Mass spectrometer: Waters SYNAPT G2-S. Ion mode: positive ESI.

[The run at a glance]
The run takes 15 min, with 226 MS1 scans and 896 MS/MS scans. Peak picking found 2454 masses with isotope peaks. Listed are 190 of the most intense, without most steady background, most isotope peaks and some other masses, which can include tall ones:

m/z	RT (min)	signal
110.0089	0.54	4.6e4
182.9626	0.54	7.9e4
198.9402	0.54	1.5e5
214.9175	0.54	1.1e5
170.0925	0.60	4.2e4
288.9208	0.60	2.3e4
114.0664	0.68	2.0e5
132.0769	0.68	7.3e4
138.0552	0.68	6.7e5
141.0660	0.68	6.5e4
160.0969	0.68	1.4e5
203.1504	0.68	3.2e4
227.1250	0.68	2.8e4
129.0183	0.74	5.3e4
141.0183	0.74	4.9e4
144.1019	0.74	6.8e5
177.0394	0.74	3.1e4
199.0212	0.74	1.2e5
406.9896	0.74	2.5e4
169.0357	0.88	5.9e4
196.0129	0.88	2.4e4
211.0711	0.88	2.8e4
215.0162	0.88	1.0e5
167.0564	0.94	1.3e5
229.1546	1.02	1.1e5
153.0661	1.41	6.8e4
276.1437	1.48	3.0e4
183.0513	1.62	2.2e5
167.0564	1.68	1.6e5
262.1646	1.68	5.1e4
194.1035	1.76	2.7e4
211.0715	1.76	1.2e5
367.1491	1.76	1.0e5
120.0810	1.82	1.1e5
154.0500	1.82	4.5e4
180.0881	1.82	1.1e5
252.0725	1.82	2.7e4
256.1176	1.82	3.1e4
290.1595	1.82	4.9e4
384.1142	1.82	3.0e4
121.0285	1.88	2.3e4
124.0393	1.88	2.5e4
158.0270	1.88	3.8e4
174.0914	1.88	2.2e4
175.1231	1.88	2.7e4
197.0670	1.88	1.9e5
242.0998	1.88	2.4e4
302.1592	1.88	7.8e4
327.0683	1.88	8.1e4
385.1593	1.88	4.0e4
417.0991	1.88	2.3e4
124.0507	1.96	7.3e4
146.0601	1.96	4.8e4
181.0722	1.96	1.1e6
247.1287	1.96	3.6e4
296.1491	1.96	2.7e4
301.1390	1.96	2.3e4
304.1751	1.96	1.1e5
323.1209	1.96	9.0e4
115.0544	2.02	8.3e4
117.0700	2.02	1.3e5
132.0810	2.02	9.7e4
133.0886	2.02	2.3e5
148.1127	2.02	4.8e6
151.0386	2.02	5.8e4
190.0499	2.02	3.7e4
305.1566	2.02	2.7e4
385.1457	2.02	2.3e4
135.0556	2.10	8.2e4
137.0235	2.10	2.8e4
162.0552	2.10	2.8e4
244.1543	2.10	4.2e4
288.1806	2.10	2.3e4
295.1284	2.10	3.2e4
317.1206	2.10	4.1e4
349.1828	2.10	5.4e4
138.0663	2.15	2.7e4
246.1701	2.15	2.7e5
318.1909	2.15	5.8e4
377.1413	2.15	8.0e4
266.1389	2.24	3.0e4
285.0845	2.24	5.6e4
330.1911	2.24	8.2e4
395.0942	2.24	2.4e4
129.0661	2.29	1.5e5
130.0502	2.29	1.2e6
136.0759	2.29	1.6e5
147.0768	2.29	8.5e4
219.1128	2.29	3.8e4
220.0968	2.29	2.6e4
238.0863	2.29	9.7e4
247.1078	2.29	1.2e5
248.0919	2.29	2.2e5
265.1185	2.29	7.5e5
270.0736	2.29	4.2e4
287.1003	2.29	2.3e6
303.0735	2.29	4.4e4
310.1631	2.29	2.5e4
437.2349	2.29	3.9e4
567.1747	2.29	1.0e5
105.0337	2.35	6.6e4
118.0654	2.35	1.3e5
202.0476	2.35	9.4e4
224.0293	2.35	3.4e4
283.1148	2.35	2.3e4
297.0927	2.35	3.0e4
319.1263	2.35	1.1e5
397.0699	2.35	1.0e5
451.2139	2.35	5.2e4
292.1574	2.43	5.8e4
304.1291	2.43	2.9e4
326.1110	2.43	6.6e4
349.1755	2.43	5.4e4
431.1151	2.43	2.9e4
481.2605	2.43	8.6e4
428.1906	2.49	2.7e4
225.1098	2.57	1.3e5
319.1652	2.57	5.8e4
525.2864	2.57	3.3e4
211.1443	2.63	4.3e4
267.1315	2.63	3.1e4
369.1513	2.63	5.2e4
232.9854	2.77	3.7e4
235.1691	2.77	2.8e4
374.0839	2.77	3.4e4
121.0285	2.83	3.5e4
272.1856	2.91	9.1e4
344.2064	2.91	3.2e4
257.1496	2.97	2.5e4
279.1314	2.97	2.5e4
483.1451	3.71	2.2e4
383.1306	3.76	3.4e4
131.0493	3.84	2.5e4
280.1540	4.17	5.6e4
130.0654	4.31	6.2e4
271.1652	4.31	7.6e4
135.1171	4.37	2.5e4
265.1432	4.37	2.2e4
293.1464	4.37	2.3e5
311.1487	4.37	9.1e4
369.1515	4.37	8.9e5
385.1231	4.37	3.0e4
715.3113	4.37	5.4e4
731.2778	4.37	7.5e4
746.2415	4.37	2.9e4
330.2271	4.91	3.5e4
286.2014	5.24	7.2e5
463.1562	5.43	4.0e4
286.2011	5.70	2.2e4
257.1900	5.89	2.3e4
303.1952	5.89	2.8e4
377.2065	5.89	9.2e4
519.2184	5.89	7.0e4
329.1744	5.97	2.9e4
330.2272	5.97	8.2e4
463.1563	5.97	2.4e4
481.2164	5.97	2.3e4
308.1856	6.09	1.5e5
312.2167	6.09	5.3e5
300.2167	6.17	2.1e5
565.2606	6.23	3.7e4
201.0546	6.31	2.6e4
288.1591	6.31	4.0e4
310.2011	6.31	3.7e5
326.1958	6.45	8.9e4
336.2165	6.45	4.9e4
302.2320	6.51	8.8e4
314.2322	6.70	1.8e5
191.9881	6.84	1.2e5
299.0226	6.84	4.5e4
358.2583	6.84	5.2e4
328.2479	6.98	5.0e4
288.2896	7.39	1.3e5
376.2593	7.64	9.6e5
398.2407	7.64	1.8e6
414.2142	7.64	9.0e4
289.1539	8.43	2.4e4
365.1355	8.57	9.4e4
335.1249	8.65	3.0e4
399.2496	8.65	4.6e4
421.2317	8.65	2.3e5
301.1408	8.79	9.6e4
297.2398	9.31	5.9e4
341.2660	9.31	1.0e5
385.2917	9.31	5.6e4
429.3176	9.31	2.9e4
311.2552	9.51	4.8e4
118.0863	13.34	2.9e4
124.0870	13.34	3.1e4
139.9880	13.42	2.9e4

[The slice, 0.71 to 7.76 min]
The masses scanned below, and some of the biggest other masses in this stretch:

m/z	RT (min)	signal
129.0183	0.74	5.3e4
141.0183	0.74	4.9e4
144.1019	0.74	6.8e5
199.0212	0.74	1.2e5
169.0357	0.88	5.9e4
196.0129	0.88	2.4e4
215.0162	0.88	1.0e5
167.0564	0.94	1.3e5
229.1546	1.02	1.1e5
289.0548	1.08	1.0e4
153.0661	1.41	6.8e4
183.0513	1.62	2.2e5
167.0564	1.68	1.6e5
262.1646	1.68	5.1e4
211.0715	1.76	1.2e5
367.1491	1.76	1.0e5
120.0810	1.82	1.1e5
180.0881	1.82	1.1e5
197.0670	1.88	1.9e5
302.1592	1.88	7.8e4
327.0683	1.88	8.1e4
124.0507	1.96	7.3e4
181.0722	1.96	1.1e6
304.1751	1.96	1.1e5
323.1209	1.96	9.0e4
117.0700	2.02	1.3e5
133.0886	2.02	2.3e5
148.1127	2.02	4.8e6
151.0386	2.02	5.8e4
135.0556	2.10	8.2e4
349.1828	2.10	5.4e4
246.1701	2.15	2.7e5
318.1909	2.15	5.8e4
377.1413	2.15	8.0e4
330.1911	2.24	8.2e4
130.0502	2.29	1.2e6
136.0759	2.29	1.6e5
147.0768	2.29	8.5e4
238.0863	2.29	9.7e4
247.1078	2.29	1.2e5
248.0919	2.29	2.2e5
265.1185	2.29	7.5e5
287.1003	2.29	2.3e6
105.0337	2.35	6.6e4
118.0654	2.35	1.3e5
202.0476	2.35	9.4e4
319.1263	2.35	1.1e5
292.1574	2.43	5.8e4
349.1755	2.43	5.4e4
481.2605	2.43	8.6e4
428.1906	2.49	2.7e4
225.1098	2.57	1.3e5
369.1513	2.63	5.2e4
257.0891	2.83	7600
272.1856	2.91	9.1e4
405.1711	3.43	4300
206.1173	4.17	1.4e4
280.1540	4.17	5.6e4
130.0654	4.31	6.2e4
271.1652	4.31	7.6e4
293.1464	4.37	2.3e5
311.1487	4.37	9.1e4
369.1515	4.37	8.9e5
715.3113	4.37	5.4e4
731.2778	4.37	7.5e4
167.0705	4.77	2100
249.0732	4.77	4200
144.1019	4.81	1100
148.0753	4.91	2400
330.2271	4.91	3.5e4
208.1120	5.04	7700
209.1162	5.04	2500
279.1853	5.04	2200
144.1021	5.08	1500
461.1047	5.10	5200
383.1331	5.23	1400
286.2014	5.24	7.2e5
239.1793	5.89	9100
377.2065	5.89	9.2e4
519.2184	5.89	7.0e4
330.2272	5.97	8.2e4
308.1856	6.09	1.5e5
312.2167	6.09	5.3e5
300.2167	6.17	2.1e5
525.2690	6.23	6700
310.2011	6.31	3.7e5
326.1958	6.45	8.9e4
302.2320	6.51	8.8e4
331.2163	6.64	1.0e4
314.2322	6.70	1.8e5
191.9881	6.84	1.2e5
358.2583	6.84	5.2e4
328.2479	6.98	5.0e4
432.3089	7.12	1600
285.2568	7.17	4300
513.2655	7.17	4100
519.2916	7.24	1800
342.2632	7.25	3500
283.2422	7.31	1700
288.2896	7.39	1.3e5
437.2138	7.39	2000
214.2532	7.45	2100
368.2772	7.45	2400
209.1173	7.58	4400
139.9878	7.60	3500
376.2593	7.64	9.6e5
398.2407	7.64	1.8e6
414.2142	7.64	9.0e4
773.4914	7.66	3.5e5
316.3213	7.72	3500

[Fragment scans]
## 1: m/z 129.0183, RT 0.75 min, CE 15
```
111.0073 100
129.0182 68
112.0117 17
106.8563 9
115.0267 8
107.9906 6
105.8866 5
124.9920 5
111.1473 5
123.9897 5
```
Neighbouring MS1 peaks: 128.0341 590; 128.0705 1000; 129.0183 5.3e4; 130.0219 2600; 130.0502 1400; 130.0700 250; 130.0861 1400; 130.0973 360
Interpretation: Best ion formula, uncertain: C5H5O4+.
Peaks: m/z 111.0073 C5H3O3+; m/z 129.0182 C5H5O4+ (precursor)

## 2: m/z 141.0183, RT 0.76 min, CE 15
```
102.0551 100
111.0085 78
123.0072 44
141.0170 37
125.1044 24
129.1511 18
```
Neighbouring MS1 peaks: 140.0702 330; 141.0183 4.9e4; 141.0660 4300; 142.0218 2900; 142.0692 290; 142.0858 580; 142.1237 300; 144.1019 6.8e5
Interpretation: Best ion formula, uncertain: C6H5O4+.

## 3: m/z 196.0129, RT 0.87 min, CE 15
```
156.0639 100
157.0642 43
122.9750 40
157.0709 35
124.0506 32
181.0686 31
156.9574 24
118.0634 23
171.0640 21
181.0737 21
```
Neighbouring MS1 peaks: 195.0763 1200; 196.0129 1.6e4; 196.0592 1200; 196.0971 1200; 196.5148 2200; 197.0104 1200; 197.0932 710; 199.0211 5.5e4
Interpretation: Likely multiply charged ion. Another ion of the same compound would help confirm this.

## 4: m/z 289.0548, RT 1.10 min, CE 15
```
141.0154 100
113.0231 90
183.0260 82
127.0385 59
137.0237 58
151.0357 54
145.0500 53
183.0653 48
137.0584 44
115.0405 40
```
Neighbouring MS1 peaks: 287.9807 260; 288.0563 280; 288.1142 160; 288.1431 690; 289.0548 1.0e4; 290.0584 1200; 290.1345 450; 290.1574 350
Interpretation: Losses from the precursor: C6H8O6 to 113.0231.

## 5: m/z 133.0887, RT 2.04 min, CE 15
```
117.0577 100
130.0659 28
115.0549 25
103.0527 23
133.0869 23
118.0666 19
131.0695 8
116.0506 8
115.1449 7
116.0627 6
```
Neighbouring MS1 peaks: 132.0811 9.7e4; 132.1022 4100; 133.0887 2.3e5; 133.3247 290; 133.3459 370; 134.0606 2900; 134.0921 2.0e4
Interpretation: No annotation.

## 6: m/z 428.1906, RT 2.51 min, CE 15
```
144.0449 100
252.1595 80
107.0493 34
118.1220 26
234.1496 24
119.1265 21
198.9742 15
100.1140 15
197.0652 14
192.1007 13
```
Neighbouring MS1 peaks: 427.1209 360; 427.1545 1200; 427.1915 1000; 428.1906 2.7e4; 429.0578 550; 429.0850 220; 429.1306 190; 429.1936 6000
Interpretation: Tentative formulas, best first: C20H30NO9+ 0.40. Losses from the precursor: C6H8O6 to 252.1595. Low-mass fragments fit 118.1220 C6H16NO+.

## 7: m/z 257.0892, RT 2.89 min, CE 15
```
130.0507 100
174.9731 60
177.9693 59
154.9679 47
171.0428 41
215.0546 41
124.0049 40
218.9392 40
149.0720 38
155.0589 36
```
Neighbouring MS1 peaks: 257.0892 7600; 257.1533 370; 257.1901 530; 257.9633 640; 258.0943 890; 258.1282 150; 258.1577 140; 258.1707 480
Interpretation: Unassigned.

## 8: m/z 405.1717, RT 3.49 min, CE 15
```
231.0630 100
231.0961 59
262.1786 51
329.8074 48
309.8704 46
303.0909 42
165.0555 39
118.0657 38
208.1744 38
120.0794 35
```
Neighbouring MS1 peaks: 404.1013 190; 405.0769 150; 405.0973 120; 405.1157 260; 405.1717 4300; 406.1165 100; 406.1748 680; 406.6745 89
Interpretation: Low-mass fragments fit 118.0657 C8H8N+.

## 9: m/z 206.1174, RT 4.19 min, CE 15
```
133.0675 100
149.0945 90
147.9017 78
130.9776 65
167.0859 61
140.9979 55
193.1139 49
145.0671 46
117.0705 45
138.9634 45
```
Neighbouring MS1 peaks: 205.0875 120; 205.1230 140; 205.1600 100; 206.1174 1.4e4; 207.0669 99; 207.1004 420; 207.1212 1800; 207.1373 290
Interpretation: Best ion formula, uncertain: C12H16NO2+. Much of the strong signal is not assigned to this ion.

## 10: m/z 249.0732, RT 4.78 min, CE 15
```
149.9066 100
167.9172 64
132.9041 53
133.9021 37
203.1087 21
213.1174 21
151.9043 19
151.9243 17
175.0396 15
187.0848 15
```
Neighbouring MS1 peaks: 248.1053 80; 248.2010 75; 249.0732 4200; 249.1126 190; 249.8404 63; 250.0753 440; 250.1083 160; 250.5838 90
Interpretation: Unknown.

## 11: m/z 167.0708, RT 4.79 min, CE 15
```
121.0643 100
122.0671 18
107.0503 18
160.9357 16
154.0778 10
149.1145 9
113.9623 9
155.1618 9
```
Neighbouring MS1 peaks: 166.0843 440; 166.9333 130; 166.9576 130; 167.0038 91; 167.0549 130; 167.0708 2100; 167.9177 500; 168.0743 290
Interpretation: Likely formula C9H10O3 ([M+H]+, ion C9H11O3+).
Peaks: m/z 107.0503 C7H7O+; m/z 121.0643 C8H9O+

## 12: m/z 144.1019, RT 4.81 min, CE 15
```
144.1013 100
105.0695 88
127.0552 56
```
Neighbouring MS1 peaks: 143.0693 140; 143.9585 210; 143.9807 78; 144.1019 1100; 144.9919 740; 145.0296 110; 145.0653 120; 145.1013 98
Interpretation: Best ion formula, uncertain: C7H14NO2+. Much of the strong signal is not assigned to this ion. The spectrum may be mixed.

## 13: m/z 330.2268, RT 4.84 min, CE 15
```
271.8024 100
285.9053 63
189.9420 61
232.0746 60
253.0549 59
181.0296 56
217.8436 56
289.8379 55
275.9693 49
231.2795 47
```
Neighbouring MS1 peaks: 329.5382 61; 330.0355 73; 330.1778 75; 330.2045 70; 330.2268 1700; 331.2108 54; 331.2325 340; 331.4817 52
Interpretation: Best ion formula, uncertain: C17H32NO5+. This scan alone may not settle the call. Much of the strong signal is not assigned to this ion.

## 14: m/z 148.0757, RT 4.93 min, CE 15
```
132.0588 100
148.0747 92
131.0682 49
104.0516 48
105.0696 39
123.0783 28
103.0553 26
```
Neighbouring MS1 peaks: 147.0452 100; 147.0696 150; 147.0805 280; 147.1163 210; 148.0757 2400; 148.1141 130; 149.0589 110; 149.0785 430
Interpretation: The ion is C9H10NO+. Much of the strong signal is not assigned to this ion.

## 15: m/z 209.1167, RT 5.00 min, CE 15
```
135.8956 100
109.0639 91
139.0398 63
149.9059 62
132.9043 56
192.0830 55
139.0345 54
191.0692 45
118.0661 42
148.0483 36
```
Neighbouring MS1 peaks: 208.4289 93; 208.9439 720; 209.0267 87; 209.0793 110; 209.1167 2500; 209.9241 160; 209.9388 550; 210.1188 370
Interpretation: The ion is C12H17O3+. This scan alone may not settle the call. Much of the strong signal is not assigned to this ion.

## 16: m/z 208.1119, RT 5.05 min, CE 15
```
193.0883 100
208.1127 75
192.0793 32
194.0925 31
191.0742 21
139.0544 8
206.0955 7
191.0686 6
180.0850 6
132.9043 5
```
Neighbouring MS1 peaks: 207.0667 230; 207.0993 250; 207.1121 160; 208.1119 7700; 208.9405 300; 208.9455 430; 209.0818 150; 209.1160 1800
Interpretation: Best ion formula, uncertain: C15H14N+.
Peaks: m/z 139.0544 C11H7+; m/z 192.0793 C14H10N+; m/z 208.1127 C15H14N+ (precursor)

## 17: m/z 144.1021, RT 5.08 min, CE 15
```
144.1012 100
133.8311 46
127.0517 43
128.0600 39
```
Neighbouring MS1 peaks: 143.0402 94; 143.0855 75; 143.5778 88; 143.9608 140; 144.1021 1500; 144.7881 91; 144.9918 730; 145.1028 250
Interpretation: The ion is C7H14NO2+. Much of the strong signal is not assigned to this ion.

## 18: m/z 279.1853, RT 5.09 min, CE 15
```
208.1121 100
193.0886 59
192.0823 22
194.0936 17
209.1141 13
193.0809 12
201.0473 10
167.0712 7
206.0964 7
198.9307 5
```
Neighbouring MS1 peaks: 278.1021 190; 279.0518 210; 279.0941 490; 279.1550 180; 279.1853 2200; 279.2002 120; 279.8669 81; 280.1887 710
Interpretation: Tentatively triprolidine, Cc1ccc(C(=CCN2CCCC2)c2ccccn2)cc1 (C19H22N2, [M+H]+). Class: Benzene and substituted derivatives.
Structure candidates for C19H22N2 [M+H]+, most likely first: triprolidine, Cc1ccc(C(=CCN2CCCC2)c2ccccn2)cc1: 0.61; not listed: 0.39
Peaks: m/z 192.0823 C14H10N+; m/z 206.0964 C15H12N+; m/z 208.1121 C15H14N+

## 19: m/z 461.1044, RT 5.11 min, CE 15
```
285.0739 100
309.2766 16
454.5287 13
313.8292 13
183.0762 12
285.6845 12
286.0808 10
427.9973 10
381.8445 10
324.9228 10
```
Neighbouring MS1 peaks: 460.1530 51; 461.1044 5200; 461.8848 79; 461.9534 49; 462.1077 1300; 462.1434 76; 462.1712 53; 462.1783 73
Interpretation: Best ion formula, uncertain: C22H21O11+. This scan alone may not settle the call.

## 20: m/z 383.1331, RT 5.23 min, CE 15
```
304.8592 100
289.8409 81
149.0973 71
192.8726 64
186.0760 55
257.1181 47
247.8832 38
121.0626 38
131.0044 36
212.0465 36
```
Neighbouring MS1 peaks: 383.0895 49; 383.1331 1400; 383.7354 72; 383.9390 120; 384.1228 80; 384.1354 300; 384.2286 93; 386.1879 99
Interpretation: The ion is C18H23O9+. This scan alone may not settle the call. Much of the strong signal is not assigned to this ion.

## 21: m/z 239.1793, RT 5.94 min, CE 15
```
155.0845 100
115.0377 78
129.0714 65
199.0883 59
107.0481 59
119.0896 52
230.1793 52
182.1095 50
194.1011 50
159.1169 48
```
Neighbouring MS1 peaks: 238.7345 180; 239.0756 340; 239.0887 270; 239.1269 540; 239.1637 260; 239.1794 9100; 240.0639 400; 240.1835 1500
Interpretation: Best ion formula, uncertain: C18H23+. May be an in-source fragment. Much of the strong signal is not assigned to this ion.

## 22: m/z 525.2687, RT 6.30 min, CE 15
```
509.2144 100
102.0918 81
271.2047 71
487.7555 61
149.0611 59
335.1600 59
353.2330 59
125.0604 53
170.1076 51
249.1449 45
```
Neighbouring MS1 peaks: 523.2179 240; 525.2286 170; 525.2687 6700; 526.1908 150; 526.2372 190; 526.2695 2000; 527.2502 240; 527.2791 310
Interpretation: Best ion formula, uncertain: C27H41O10+. This scan alone may not settle the call. Much of the strong signal is not assigned to this ion.

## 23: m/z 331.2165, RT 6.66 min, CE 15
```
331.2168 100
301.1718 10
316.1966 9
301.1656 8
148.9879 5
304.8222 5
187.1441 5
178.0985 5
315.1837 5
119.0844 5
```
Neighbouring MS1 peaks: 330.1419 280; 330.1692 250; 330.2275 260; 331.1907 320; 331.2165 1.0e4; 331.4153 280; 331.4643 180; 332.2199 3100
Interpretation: Best ion formula, uncertain: C23H27N2+.

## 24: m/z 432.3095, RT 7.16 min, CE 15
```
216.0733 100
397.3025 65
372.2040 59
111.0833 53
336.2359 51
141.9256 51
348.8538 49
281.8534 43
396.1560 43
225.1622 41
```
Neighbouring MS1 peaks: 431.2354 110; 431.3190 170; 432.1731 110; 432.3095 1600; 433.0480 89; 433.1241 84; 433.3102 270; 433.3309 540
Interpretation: The ion is C26H42NO4+. This scan alone may not settle the call. Much of the strong signal is not assigned to this ion.

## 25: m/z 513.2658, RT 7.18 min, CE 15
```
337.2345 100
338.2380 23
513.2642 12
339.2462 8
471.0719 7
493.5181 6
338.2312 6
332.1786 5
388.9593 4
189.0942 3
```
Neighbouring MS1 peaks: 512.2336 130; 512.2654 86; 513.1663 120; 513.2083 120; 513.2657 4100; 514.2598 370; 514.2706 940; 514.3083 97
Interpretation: Likely formula C24H42O10 ([M+Na]+, ion C24H42NaO10+). Class: Fatty Acyls. This scan alone may not settle the call.
Structure candidates for C24H42O10 [M+Na]+, most likely first: 10-Hydroxy-octadec-12Z-enoate-9-glucuronide, CCCCCC=CCC(O)C(CCCCCCCC(=O)O)OC1OC(C(=O)O)C(O)C(O)C1O: 0.06; 9-Hydroxy-10-O-glucuronoside-12Z-octadecenoate, CCCCCC=CCC(OC1OC(C(=O)O)C(O)C(O)C1O)C(O)CCCCCCCC(=O)O: 0.05; 12-Hydroxy-13-O-glucuronoside-octadec-9Z-enoate, CCCCCC(O)C(CC=CCCCCCCCC(=O)O)OC1OC(C(=O)O)C(O)C(O)C1O: 0.04; 12-O-Glucuronoside-13-hydroxyoctadec-9Z-enoate, CCCCCC(OC1OC(C(=O)O)C(O)C(O)C1O)C(O)CC=CCCCCCCCC(=O)O: 0.04; not listed: 0.81
Peaks: m/z 337.2345 C18H34NaO4+; m/z 513.2642 C24H42NaO10+ (precursor)

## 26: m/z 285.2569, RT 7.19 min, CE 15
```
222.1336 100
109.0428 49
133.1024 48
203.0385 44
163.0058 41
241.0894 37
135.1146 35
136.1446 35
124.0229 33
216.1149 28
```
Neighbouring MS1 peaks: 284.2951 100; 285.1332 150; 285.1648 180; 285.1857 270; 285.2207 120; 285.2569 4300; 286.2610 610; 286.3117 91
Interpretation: Best ion formula, uncertain: C21H33+. This scan alone may not settle the call. Much of the strong signal is not assigned to this ion.

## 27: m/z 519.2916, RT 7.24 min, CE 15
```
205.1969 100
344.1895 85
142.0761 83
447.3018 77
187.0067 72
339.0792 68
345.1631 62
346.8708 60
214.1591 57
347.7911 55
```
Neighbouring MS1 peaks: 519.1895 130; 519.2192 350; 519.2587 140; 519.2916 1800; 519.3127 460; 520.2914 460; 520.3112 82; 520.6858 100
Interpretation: Best ion formula, uncertain: C27H44NaO8+. This scan alone may not settle the call. Much of the strong signal is not assigned to this ion.

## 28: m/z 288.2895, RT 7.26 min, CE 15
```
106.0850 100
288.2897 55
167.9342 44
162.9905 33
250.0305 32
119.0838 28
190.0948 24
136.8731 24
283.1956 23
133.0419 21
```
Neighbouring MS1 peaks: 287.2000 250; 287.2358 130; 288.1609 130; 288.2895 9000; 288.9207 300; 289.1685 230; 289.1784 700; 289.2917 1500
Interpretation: Best ion formula, uncertain: C17H38NO2+. Much of the strong signal is not assigned to this ion.

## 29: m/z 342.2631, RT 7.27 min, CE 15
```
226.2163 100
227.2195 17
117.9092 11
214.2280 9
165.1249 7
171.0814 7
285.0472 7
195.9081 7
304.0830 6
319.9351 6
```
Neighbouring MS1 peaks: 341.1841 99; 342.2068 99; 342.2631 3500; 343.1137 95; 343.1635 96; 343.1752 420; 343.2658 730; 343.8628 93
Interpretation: Best ion formula, uncertain: C19H36NO4+.
Peaks: m/z 171.0814 C12H11O+; m/z 226.2163 C14H28NO+

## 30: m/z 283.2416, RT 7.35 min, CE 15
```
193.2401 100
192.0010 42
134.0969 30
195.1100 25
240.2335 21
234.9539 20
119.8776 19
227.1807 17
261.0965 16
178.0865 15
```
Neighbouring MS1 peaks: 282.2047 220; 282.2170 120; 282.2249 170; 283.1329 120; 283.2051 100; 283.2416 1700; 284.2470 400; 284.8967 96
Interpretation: Best ion formula, uncertain: C21H31+. Another ion of the same compound would help confirm this. Much of the strong signal is not assigned to this ion.

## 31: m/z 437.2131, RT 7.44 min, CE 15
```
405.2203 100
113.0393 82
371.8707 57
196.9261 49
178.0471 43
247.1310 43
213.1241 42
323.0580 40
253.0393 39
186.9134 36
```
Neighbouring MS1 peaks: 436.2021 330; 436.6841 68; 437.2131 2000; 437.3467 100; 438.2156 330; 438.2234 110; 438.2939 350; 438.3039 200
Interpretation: Low-mass fragments fit 113.0393 C9H5+.

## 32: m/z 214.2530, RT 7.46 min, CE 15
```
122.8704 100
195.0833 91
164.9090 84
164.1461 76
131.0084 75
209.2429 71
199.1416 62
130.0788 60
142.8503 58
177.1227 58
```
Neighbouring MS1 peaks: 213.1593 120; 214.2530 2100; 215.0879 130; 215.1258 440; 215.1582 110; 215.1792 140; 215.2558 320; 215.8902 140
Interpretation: Best ion formula, uncertain: C14H32N+. Much of the strong signal is not assigned to this ion.

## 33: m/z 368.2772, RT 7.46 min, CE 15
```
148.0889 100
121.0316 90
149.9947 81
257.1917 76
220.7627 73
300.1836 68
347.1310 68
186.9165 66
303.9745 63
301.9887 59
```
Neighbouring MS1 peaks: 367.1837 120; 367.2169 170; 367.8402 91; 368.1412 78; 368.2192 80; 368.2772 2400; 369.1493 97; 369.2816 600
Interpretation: Best ion formula, uncertain: C21H38NO4+. This scan alone may not settle the call. Much of the strong signal is not assigned to this ion.

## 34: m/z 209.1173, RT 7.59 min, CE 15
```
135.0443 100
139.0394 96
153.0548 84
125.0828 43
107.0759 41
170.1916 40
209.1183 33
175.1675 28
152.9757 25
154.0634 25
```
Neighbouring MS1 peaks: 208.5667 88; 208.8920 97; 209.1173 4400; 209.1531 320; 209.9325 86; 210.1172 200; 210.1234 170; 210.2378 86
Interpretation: Best ion formula, uncertain: C12H17O3+. Much of the strong signal is not assigned to this ion.

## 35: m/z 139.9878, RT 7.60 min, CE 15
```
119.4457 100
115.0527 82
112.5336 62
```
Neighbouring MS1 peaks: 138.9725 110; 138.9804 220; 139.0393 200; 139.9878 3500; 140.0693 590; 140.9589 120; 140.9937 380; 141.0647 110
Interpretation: Likely inorganic or metal-containing ion. This scan alone may not settle the call.

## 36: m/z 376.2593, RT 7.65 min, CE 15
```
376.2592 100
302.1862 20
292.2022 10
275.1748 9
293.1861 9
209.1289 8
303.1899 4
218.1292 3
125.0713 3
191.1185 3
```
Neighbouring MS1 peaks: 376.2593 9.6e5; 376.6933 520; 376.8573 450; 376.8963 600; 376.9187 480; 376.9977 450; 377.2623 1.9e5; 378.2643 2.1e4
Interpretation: [M+H]+ of C21H33N3O3, probably CC(C)(C)C(=O)Nc1cc(NC(=O)C(C)(C)C)cc(NC(=O)C(C)(C)C)c1. Class: Benzene and substituted derivatives.
Structure candidates for C21H33N3O3 [M+H]+, most likely first: CC(C)(C)C(=O)Nc1cc(NC(=O)C(C)(C)C)cc(NC(=O)C(C)(C)C)c1: 0.70; not listed: 0.30
Peaks: m/z 125.0713 C6H9N2O+; m/z 191.1185 C11H15N2O+; m/z 209.1289 C11H17N2O2+; m/z 218.1292 C12H16N3O+; m/z 275.1748 C16H23N2O2+ (piece *c1cc(NC(=O)C(C)(C)C)cc(NC(=O)C(C)(C)C)c1); m/z 292.2022 C16H26N3O2+ (piece *Nc1cc(NC(=O)C(C)(C)C)cc(NC(=O)C(C)(C)C)c1); m/z 293.1861 C16H25N2O3+; m/z 302.1862 C17H24N3O2+; m/z 376.2592 C21H34N3O3+ (precursor)

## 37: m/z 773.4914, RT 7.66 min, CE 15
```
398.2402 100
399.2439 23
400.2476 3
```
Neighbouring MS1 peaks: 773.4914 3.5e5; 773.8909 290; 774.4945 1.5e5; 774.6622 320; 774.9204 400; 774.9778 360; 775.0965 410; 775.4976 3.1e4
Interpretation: Best ion formula, uncertain: C42H66N6NaO6+.

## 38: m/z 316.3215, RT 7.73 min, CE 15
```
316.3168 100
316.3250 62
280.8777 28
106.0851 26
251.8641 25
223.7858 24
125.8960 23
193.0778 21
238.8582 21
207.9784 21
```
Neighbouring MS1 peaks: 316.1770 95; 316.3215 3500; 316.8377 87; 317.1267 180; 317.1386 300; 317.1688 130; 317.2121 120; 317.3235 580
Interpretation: Best ion formula, uncertain: C19H42NO2+. This scan alone may not settle the call. Much of the strong signal is not assigned to this ion.

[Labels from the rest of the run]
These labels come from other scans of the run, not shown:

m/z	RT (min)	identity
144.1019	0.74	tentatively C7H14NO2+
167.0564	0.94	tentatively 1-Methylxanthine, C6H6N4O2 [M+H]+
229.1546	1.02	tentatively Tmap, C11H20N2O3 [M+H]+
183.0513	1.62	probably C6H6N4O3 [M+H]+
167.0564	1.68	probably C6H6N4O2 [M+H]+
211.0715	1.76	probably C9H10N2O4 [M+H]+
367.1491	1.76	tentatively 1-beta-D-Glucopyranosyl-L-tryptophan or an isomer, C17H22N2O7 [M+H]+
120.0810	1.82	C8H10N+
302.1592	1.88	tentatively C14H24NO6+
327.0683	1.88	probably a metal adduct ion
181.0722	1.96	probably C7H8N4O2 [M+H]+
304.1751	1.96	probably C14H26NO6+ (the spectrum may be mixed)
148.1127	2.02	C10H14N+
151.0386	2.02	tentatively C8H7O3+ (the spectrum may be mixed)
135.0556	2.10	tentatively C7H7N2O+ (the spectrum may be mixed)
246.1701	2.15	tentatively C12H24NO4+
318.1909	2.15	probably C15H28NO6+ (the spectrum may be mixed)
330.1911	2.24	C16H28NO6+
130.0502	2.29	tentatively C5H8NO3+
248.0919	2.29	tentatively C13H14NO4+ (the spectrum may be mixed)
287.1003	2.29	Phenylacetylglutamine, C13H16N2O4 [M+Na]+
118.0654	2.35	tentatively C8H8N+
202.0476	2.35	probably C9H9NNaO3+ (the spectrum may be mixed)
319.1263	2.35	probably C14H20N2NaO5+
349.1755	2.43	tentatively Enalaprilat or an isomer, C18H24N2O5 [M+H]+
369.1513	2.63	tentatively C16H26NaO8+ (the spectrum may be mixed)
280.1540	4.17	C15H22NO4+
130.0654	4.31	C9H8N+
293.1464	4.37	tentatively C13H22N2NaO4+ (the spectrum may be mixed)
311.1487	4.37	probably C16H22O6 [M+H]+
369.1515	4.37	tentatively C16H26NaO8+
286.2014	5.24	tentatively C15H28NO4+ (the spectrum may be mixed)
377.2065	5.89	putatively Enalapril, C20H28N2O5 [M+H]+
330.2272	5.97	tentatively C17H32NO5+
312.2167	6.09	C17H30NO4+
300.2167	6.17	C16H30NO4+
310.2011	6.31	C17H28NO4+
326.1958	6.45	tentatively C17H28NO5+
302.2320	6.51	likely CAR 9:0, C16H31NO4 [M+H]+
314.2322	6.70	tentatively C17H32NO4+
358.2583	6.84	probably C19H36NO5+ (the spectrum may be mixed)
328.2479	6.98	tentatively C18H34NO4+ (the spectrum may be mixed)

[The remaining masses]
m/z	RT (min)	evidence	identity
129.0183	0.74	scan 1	tentatively C5H5O4+
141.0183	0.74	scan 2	tentatively C6H5O4+
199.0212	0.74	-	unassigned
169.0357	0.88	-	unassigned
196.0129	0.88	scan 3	probably a multiply charged ion
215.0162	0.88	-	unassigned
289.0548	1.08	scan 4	unassigned
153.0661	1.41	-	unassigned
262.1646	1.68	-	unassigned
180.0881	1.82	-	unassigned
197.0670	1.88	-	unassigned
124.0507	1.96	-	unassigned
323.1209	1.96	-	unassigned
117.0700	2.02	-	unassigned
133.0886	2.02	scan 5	unassigned
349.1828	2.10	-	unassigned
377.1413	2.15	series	probably a PEG-type polymer or detergent, one of a series with steps of C2H4O
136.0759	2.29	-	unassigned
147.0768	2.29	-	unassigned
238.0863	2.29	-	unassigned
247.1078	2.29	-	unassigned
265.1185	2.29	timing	probably [M+H]+ of the molecule that gives 287.1003 (Phenylacetylglutamine)
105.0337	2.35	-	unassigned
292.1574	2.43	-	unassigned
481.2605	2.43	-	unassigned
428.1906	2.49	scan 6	unassigned
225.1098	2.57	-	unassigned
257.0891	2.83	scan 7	unassigned
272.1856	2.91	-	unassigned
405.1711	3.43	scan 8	unassigned
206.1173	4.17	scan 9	tentatively C12H16NO2+ (the spectrum may be mixed)
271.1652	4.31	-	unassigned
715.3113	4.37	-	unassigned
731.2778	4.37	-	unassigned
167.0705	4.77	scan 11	probably C9H10O3 [M+H]+
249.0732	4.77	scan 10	unassigned
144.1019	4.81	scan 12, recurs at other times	tentatively C7H14NO2+ (the spectrum may be mixed) (perhaps background, or a peak's tail)
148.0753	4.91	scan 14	probably C9H10NO+ (the spectrum may be mixed)
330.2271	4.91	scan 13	tentatively C17H32NO5+ (the spectrum may be mixed)
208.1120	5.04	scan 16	tentatively C15H14N+
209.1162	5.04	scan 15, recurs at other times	probably C12H17O3+ (the spectrum may be mixed) (perhaps background, or a peak's tail)
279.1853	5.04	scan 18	tentatively triprolidine, C19H22N2 [M+H]+
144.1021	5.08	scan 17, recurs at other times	probably C7H14NO2+ (the spectrum may be mixed) (perhaps background, or a peak's tail)
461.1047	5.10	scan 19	tentatively C22H21O11+
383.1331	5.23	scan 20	probably C18H23O9+ (the spectrum may be mixed)
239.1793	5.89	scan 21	tentatively C18H23+ (the spectrum may be mixed)
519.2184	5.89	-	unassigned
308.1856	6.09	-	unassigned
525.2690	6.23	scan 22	tentatively C27H41O10+ (the spectrum may be mixed)
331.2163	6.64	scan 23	tentatively C23H27N2+
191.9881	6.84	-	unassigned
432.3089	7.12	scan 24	probably C26H42NO4+ (the spectrum may be mixed)
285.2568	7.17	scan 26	tentatively C21H33+ (the spectrum may be mixed)
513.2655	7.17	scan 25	probably C24H42O10 [M+Na]+
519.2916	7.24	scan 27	tentatively C27H44NaO8+ (the spectrum may be mixed)
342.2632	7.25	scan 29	tentatively C19H36NO4+
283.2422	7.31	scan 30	tentatively C21H31+ (the spectrum may be mixed)
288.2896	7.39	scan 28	tentatively C17H38NO2+ (the spectrum may be mixed)
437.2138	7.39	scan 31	unassigned
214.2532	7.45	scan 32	tentatively C14H32N+ (the spectrum may be mixed)
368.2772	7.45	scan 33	tentatively C21H38NO4+ (the spectrum may be mixed)
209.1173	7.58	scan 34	tentatively C12H17O3+ (the spectrum may be mixed)
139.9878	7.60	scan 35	probably an inorganic or metal-containing ion
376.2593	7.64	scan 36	likely CC(C)(C)C(=O)Nc1cc(NC(=O)C(C)(C)C)cc(NC(=O)C(C)(C)C)c1, C21H33N3O3 [M+H]+, usually a lab contaminant
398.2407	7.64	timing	probably [M+Na]+ of the molecule that gives 376.2593 (C21H33N3O3), usually a lab contaminant
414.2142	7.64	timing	probably [M+K]+ of the molecule that gives 376.2593 (C21H33N3O3), usually a lab contaminant
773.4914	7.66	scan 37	tentatively C42H66N6NaO6+
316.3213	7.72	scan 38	tentatively C19H42NO2+ (the spectrum may be mixed)

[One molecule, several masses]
- At 2.29 min, 2 masses probably come from one molecule, Phenylacetylglutamine (C13H16N2O4): 287.1003 [M+Na]+ and 265.1185 [M+H]+.
- At 7.64 min, 3 masses probably come from one molecule, likely CC(C)(C)C(=O)Nc1cc(NC(=O)C(C)(C)C)cc(NC(=O)C(C)(C)C)c1 (C21H33N3O3), usually a lab contaminant: 376.2593 [M+H]+, 398.2407 [M+Na]+ and 414.2142 [M+K]+.